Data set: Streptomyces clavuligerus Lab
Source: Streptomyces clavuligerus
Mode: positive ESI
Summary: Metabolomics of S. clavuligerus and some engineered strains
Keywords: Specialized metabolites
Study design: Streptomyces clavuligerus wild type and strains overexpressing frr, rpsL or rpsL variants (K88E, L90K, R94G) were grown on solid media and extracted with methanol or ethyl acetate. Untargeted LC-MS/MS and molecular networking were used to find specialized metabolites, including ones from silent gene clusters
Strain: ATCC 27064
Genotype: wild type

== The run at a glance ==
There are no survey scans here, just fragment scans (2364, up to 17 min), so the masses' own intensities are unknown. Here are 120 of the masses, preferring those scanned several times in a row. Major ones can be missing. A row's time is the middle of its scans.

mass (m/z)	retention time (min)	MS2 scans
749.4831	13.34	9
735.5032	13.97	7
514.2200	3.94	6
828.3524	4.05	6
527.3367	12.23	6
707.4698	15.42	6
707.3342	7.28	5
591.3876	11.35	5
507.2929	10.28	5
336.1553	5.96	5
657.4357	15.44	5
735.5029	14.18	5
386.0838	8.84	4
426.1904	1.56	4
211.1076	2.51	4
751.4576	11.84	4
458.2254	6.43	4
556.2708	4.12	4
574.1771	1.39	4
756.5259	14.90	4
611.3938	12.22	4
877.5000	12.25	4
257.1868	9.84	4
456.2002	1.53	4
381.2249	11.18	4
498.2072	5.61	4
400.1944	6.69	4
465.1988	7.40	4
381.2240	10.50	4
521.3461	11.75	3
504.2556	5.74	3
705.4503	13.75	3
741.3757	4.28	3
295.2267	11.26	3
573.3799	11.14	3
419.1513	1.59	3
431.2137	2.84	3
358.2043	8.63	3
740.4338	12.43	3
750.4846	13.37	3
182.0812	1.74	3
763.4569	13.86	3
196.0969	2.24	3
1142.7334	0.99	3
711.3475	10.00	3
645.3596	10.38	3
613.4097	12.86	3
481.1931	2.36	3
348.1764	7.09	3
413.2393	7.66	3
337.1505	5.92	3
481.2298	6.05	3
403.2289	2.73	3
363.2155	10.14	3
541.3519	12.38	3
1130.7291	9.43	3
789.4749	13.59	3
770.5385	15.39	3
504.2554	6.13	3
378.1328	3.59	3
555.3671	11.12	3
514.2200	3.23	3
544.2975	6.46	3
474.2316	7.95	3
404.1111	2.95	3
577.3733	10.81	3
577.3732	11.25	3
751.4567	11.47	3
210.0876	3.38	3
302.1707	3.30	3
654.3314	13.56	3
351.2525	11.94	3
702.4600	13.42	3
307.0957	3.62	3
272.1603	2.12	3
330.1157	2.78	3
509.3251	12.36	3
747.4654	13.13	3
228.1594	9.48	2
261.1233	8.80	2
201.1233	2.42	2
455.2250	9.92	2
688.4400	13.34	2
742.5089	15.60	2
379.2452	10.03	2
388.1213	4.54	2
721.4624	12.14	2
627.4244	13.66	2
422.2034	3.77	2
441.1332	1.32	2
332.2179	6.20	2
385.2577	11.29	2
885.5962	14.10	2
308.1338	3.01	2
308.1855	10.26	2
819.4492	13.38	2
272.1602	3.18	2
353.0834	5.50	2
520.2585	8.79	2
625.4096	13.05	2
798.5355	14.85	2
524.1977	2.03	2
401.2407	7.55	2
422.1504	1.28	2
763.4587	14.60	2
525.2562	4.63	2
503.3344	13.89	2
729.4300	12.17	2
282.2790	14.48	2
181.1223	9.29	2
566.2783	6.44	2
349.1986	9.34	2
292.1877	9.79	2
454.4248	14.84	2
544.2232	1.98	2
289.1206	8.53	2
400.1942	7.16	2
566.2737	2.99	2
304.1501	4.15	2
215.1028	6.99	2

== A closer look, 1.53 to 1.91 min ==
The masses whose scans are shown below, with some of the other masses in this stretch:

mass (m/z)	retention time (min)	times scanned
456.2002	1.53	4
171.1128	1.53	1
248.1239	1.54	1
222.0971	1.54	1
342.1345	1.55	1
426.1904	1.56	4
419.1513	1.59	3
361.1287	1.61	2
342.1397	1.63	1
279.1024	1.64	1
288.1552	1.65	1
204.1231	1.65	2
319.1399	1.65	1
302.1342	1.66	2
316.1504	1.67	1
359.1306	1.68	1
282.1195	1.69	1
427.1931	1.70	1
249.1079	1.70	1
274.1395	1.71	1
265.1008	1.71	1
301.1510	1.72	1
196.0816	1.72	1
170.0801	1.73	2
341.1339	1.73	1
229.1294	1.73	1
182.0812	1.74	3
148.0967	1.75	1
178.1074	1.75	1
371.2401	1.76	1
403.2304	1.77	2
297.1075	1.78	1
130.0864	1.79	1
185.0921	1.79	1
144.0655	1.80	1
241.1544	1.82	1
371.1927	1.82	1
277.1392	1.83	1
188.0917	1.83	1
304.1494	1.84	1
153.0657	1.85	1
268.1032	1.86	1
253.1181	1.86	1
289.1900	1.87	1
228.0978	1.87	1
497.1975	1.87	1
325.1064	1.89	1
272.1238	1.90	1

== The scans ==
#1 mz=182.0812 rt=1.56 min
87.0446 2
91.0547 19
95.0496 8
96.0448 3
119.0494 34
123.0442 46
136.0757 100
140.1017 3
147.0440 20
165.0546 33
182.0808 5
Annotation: Tyrosine, C9H11NO3, [M+H]+, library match (level 2). SMILES NC(Cc1ccc(O)cc1)C(=O)O.
Peak formulas, by exact mass: 91.0547 = C7H7+ loss of C2H5NO3; 95.0496 = C6H7O+ loss of C3H5NO2; 119.0494 = C8H7O+ loss of CH5NO2; 123.0442 = C7H7O2+ loss of C2H5NO; 136.0757 = C8H10NO+ loss of CH2O2; 147.0440 = C9H7O2+ loss of H2O + NH3; 165.0546 = C9H9O3+ loss of NH3; 182.0808 = precursor

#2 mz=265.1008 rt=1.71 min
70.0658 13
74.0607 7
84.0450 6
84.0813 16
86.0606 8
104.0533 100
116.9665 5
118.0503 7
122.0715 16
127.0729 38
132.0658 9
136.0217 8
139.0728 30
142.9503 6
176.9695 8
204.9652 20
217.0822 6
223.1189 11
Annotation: Low-mass fragments fit 86.0606 C4H8NO+, 84.0813 C5H10N+. Commonly read as 84.0813 (lysine or pipecolate immonium), though other structures fit. Formula: undetermined. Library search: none.

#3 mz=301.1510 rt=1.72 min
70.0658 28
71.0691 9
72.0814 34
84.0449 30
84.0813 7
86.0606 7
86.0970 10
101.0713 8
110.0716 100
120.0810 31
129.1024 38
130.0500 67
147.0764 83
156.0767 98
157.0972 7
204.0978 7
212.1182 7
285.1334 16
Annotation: Ion formula probably C15H22N2NaO3+. This spectrum alone may not be enough to confirm it.
Peak formulas, by exact mass: 70.0658 = C4H8N+; 72.0814 = C4H10N+; 84.0449 = C4H6NO+; 84.0813 = C5H10N+; 86.0606 = C4H8NO+; 86.0970 = C5H12N+; 101.0713 = C4H9N2O+; 120.0810 = C8H10N+; 129.1024 = C6H13N2O+; 130.0500 = C5H8NO3+; 147.0764 = C5H11N2O3+; 157.0972 = C7H13N2O2+; 285.1334 = C15H20NNaO3+•

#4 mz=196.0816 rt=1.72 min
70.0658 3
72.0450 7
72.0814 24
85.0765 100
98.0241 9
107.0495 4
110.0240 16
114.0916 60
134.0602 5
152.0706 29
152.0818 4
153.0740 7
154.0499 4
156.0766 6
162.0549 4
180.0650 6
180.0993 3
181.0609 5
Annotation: Composition C6H14NO6+; not identified further. Another ion of the same compound would help confirm this. Some main peaks are unassigned, so the spectrum may be mixed.

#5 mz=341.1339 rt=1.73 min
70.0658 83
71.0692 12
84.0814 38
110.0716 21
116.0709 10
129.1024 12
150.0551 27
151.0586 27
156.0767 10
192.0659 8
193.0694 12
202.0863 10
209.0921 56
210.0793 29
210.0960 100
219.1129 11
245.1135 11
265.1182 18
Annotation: Losses from the precursor: C5H8O4 to 209.0921. Low-mass fragments fit 156.0767 C6H10N3O2+, 129.1024 C6H13N2O+, 116.0709 C5H10NO2+, 110.0716 C5H8N3+, 84.0814 C5H10N+. Commonly read as 110.0716 (histidine immonium), 84.0814 (lysine or pipecolate immonium), though other structures fit. Formula: undetermined. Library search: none.

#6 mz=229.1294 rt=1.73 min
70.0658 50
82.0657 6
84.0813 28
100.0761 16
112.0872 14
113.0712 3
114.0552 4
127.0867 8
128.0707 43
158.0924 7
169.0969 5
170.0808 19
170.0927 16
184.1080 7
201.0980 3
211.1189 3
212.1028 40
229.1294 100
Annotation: Likely formula C9H16N4O3 ([M+H]+, ion C9H17N4O3+).
Peak formulas, by exact mass: 70.0658 = C4H8N+; 82.0657 = C5H8N+; 84.0813 = C5H10N+; 100.0761 = C5H10NO+; 112.0872 = C5H10N3+; 113.0712 = C5H9N2O+; 114.0552 = C5H8NO2+; 127.0867 = C6H11N2O+; 128.0707 = C6H10NO2+; 158.0924 = C6H12N3O2+ loss of C3H5NO; 169.0969 = C8H13N2O2+ loss of CH4N2O; 170.0808 = C8H12NO3+ loss of CH5N3; 170.0927 = C7H12N3O2+ loss of C2H5NO; 184.1080 = C8H14N3O2+ loss of CH3NO; 201.0980 = C7H13N4O3+ loss of C2H4; 211.1189 = C9H15N4O2+ loss of H2O; 212.1028 = C9H14N3O3+ loss of NH3; 229.1294 = precursor

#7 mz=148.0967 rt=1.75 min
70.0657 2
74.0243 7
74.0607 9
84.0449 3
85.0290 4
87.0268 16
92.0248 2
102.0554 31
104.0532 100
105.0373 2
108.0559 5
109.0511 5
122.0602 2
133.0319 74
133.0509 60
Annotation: Composition C6H14NO3+; not identified further. Some main peaks are unassigned, so the spectrum may be mixed.

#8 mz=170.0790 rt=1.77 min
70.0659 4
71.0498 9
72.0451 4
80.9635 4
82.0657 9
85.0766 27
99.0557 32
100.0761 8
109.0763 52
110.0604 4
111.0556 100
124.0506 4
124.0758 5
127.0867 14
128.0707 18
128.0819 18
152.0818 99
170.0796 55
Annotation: Low-mass fragments fit 128.0819 C5H10N3O+, 128.0707 C6H10NO2+, 111.0556 C5H7N2O+, 100.0761 C5H10NO+, 99.0557 C4H7N2O+. Formula: undetermined. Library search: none.

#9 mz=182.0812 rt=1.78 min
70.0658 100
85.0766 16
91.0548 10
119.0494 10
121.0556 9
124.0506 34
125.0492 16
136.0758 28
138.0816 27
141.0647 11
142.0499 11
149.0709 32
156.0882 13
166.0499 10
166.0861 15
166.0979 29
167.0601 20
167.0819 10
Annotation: Composition C9H12NO3+; not identified further. This scan alone may not settle the call.

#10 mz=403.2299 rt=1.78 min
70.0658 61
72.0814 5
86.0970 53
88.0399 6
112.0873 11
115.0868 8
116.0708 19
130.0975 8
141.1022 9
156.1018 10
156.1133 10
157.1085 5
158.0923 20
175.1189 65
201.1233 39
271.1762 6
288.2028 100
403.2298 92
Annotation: Tentatively aspartylleucylarginine, CC(C)CC(NC(=O)C(N)CC(=O)O)C(=O)NC(CCCN=C(N)N)C(=O)O or a related isomer (C16H30N6O6, [M+H]+).
Candidates for C16H30N6O6 [M+H]+, with the chance of each: aspartylleucylarginine, CC(C)CC(NC(=O)C(N)CC(=O)O)C(=O)NC(CCCN=C(N)N)C(=O)O 29%; Asp-Ile-Arg, CCC(C)C(NC(=O)C(N)CC(=O)O)C(=O)NC(CCCN=C(N)N)C(=O)O 10%; something else 61%
Peak formulas, by exact mass: 70.0658 = C4H8N+; 72.0814 = C4H10N+; 86.0970 = C5H12N+; 88.0399 = C3H6NO2+; 112.0873 = C5H10N3+; 115.0868 = C5H11N2O+; 116.0708 = C5H10NO2+; 130.0975 = C5H12N3O+; 141.1022 = C7H13N2O+; 156.1018 = C8H14NO2+; 156.1133 = C7H14N3O+; 157.1085 = C6H13N4O+; 158.0923 = C6H12N3O2+; 175.1189 = C6H15N4O2+; 201.1233 = C9H17N2O3+; 271.1762 = C12H23N4O3+; 288.2028 = C12H26N5O3+; 403.2298 = precursor

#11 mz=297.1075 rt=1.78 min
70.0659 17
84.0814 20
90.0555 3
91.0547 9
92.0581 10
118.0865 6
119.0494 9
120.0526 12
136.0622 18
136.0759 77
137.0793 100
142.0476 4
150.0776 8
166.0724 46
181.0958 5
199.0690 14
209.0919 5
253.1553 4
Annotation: Likely formula C13H16N2O6 ([M+H]+, ion C13H17N2O6+).

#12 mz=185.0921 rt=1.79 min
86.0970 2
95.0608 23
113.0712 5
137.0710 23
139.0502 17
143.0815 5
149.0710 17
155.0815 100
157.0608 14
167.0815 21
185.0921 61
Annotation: Composition C8H13N2O3+; not identified further.
Peak formulas, by exact mass: 95.0608 = C5H7N2+ loss of C3H6O3; 113.0712 = C5H9N2O+ loss of C3H4O2; 137.0710 = C7H9N2O+ loss of CH4O2; 139.0502 = C6H7N2O2+ loss of C2H6O; 143.0815 = C6H11N2O2+ loss of C2H2O; 149.0710 = C8H9N2O+ loss of 2 H2O; 155.0815 = C7H11N2O2+ loss of CH2O; 157.0608 = C6H9N2O3+ loss of C2H4; 167.0815 = C8H11N2O2+ loss of H2O; 185.0921 = precursor

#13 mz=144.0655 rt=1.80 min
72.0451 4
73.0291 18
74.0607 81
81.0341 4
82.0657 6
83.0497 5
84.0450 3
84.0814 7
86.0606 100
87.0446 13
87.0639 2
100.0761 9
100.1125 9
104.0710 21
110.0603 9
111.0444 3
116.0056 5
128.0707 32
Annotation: Composition C6H10NO3+; not identified further.
Peak formulas, by exact mass: 73.0291 = C3H5O2+ loss of C3H5NO; 74.0607 = C3H8NO+ loss of C3H2O2; 81.0341 = C5H5O+ loss of CH5NO2; 82.0657 = C5H8N+ loss of CH2O3; 83.0497 = C5H7O+ loss of CH3NO2; 86.0606 = C4H8NO+ loss of C2H2O2; 87.0446 = C4H7O2+ loss of C2H3NO; 100.0761 = C5H10NO+ loss of CO2

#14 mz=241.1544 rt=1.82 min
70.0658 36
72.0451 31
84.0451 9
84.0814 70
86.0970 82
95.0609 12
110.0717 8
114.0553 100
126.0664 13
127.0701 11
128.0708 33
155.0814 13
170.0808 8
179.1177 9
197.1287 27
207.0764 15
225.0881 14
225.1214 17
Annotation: Ion formula probably C12H21N2O3+.
Peak formulas, by exact mass: 70.0658 = C4H8N+; 72.0451 = C3H6NO+; 84.0451 = C4H6NO+; 84.0814 = C5H10N+; 86.0970 = C5H12N+; 95.0609 = C5H7N2+; 114.0553 = C5H8NO2+; 128.0708 = C6H10NO2+; 155.0814 = C7H11N2O2+ loss of C5H10O; 170.0808 = C8H12NO3+ loss of C4H9N; 179.1177 = C10H15N2O+ loss of C2H6O2; 197.1287 = C10H17N2O2+ loss of C2H4O

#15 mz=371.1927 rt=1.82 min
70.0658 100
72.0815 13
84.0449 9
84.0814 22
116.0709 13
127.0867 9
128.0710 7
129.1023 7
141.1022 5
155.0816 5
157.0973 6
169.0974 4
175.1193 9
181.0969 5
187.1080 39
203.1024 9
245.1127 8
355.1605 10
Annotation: Ion formula probably C16H27N4O6+.
Peak formulas, by exact mass: 70.0658 = C4H8N+; 72.0815 = C4H10N+; 84.0449 = C4H6NO+; 84.0814 = C5H10N+; 116.0709 = C5H10NO2+; 127.0867 = C6H11N2O+; 128.0710 = C6H10NO2+; 129.1023 = C6H13N2O+; 141.1022 = C7H13N2O+; 155.0816 = C7H11N2O2+; 157.0973 = C7H13N2O2+; 169.0974 = C8H13N2O2+; 175.1193 = C6H15N4O2+; 181.0969 = C9H13N2O2+; 187.1080 = C8H15N2O3+; 203.1024 = C8H15N2O4+; 245.1127 = C10H17N2O5+

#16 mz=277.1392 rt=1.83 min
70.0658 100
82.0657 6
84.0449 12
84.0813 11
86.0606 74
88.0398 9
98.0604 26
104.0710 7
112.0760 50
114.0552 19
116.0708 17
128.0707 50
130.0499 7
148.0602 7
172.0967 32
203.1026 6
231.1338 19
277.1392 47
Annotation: Likely formula C11H20N2O6 ([M+H]+, ion C11H21N2O6+).
Candidates for C11H20N2O6 [M+H]+, with the chance of each: NCCCC(NC(CCCC(=O)O)C(=O)O)C(=O)O 19%; something else 81%
Peak formulas, by exact mass: 70.0658 = C4H8N+; 82.0657 = C5H8N+; 84.0449 = C4H6NO+; 84.0813 = C5H10N+; 86.0606 = C4H8NO+; 88.0398 = C3H6NO2+; 98.0604 = C5H8NO+; 104.0710 = C4H10NO2+; 112.0760 = C6H10NO+; 114.0552 = C5H8NO2+; 116.0708 = C5H10NO2+; 128.0707 = C6H10NO2+; 130.0499 = C5H8NO3+; 148.0602 = C5H10NO4+; 172.0967 = C8H14NO3+; 203.1026 = C8H15N2O4+ loss of C3H6O2; 231.1338 = C10H19N2O4+ loss of CH2O2; 277.1392 = precursor

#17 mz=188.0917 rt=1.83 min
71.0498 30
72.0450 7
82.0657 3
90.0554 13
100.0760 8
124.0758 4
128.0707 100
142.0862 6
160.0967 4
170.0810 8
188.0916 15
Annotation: Likely formula C8H13NO4 ([M+H]+, ion C8H14NO4+).
Peak formulas, by exact mass: 71.0498 = C4H7O+; 72.0450 = C3H6NO+; 90.0554 = C3H8NO2+ loss of C5H6O2; 100.0760 = C5H10NO+ loss of C3H4O3; 128.0707 = C6H10NO2+ loss of C2H4O2; 142.0862 = C7H12NO2+ loss of CH2O2; 160.0967 = C7H14NO3+ loss of CO; 170.0810 = C8H12NO3+ loss of H2O; 188.0916 = precursor

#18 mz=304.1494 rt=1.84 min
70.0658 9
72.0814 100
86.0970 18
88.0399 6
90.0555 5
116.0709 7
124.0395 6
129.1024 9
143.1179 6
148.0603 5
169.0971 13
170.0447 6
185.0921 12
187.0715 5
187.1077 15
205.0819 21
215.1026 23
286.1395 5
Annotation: Likely formula C12H21N3O6 ([M+H]+, ion C12H22N3O6+).
Peak formulas, by exact mass: 70.0658 = C4H8N+; 72.0814 = C4H10N+; 86.0970 = C5H12N+; 88.0399 = C3H6NO2+; 90.0555 = C3H8NO2+; 116.0709 = C5H10NO2+; 124.0395 = C6H6NO2+; 129.1024 = C6H13N2O+; 143.1179 = C7H15N2O+; 148.0603 = C5H10NO4+; 169.0971 = C8H13N2O2+; 170.0447 = C7H8NO4+; 185.0921 = C8H13N2O3+; 187.0715 = C7H11N2O4+; 187.1077 = C8H15N2O3+; 205.0819 = C7H13N2O5+ loss of C5H9NO; 215.1026 = C9H15N2O4+ loss of C3H7NO2; 286.1395 = C12H20N3O5+ loss of H2O

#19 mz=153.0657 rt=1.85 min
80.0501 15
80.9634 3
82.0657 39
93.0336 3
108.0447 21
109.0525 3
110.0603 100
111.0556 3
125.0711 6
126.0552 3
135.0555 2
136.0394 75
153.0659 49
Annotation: Likely formula C7H8N2O2 ([M+H]+, ion C7H9N2O2+).
Peak formulas, by exact mass: 80.0501 = C5H6N+ loss of C2H3NO2; 82.0657 = C5H8N+ loss of C2HNO2; 108.0447 = C6H6NO+ loss of CH3NO; 110.0603 = C6H8NO+ loss of HNCO; 125.0711 = C6H9N2O+ loss of CO; 136.0394 = C7H6NO2+ loss of NH3; 153.0659 = precursor

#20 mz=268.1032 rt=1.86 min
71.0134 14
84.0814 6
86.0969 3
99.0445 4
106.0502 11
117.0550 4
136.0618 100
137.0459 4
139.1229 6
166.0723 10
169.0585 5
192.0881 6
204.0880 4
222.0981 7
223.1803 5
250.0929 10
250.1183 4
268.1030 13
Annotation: Ion formula probably C10H14N5O4+. This scan alone may not settle the call.
Peak formulas, by exact mass: 71.0134 = C3H3O2+; 84.0814 = C5H10N+; 99.0445 = C5H7O2+; 106.0502 = C3H8NO3+; 117.0550 = C5H9O3+; 136.0618 = C5H6N5+; 137.0459 = C5H5N4O+; 166.0723 = C6H8N5O+; 192.0881 = C8H10N5O+ loss of C2H4O3; 204.0880 = C9H10N5O+ loss of CH2O2 + H2O; 222.0981 = C9H12N5O2+ loss of CH2O2; 250.0929 = C10H12N5O3+ loss of H2O; 268.1030 = precursor

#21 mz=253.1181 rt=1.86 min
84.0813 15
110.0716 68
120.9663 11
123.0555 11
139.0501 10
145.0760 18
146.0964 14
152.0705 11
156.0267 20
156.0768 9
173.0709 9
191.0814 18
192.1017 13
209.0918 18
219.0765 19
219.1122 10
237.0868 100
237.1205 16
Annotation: Ion formula probably C12H17N2O4+.
Peak formulas, by exact mass: 84.0813 = C5H10N+; 123.0555 = C6H7N2O+; 139.0501 = C6H7N2O2+; 145.0760 = C9H9N2+; 146.0964 = C10H12N+; 152.0705 = C8H10NO2+; 173.0709 = C10H9N2O+; 191.0814 = C10H11N2O2+ loss of C2H6O2; 192.1017 = C11H14NO2+ loss of CH3NO2; 209.0918 = C10H13N2O3+ loss of C2H4O; 219.0765 = C11H11N2O3+; 237.0868 = C11H13N2O4+ loss of CH4

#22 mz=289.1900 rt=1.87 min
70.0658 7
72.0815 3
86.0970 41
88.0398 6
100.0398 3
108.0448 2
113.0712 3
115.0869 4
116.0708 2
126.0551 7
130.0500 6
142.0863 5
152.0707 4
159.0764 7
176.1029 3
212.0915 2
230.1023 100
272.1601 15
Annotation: Low-mass fragments fit 126.0551 C6H8NO2+, 88.0398 C3H6NO2+, 86.0970 C5H12N+. Commonly read as 86.0970 (leucine or isoleucine immonium), though other structures fit. Formula: undetermined. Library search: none.

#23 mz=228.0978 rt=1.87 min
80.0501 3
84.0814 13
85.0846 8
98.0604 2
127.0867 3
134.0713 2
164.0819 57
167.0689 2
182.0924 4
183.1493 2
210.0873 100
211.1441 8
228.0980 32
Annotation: Likely formula C9H13N3O4 ([M+H]+, ion C9H14N3O4+).
Peak formulas, by exact mass: 84.0814 = C5H10N+; 164.0819 = C8H10N3O+ loss of CH2O2 + H2O; 182.0924 = C8H12N3O2+ loss of CH2O2; 210.0873 = C9H12N3O3+ loss of H2O; 228.0980 = precursor

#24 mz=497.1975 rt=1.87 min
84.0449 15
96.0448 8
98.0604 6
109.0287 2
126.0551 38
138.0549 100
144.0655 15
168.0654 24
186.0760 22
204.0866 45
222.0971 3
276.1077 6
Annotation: [M+H]+, C19H32N2O13, CC(=O)NC1C(OC2C(CO)OC(O)C(NC(C)=O)C2OC(C)C(=O)O)OC(CO)C(O)C1O, (NAG)(NAM)-None [level 2].
Peak formulas, by exact mass: 84.0449 = C4H6NO+; 98.0604 = C5H8NO+; 126.0551 = C6H8NO2+; 138.0549 = C7H8NO2+; 144.0655 = C6H10NO3+; 168.0654 = C8H10NO3+; 186.0760 = C8H12NO4+; 204.0866 = C8H14NO5+ HexNAc oxonium; 276.1077 = C11H18NO7+

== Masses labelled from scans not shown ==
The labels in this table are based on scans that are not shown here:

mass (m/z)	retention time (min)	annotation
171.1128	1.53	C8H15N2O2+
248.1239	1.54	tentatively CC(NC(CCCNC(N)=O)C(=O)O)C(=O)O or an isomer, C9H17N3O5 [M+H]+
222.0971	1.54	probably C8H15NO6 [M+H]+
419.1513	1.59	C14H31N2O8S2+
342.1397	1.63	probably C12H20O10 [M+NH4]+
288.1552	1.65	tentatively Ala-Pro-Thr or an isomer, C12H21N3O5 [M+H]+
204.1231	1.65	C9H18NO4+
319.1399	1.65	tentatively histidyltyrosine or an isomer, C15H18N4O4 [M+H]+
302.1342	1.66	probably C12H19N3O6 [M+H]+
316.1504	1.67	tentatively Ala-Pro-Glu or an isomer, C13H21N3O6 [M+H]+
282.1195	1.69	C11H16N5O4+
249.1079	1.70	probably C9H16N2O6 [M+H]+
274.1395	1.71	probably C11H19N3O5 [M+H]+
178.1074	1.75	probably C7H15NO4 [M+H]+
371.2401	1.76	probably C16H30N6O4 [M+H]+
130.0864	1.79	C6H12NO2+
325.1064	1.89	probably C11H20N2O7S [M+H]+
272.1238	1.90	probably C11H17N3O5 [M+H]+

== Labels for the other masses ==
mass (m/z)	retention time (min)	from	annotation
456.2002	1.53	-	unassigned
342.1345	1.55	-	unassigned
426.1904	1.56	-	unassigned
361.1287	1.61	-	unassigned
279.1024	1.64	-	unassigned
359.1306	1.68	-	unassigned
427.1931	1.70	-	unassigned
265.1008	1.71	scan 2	unassigned
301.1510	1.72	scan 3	tentatively C15H22N2NaO3+
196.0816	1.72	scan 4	probably C6H14NO6+ (the spectrum may be mixed)
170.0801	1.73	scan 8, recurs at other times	unassigned (perhaps background, or a peak's tail)
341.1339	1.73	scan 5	unassigned
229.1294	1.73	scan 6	probably C9H16N4O3 [M+H]+
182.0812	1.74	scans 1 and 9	putatively Tyrosine, C9H11NO3 [M+H]+
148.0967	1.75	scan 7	probably C6H14NO3+ (the spectrum may be mixed)
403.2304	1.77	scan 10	tentatively aspartylleucylarginine or an isomer, C16H30N6O6 [M+H]+
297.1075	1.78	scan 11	probably C13H16N2O6 [M+H]+
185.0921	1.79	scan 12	C8H13N2O3+
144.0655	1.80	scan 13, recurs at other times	C6H10NO3+ (perhaps background, or a peak's tail)
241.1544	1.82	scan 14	tentatively C12H21N2O3+
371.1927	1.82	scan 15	tentatively C16H27N4O6+
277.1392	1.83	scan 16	probably C11H20N2O6 [M+H]+
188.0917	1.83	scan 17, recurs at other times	probably C8H13NO4 [M+H]+ (perhaps background, or a peak's tail)
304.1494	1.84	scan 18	probably C12H21N3O6 [M+H]+
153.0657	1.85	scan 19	probably C7H8N2O2 [M+H]+
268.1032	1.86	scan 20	tentatively C10H14N5O4+
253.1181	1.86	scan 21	tentatively C12H17N2O4+
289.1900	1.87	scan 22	unassigned
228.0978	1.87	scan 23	probably C9H13N3O4 [M+H]+
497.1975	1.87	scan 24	putatively (NAG)(NAM)-None, C19H32N2O13 [M+H]+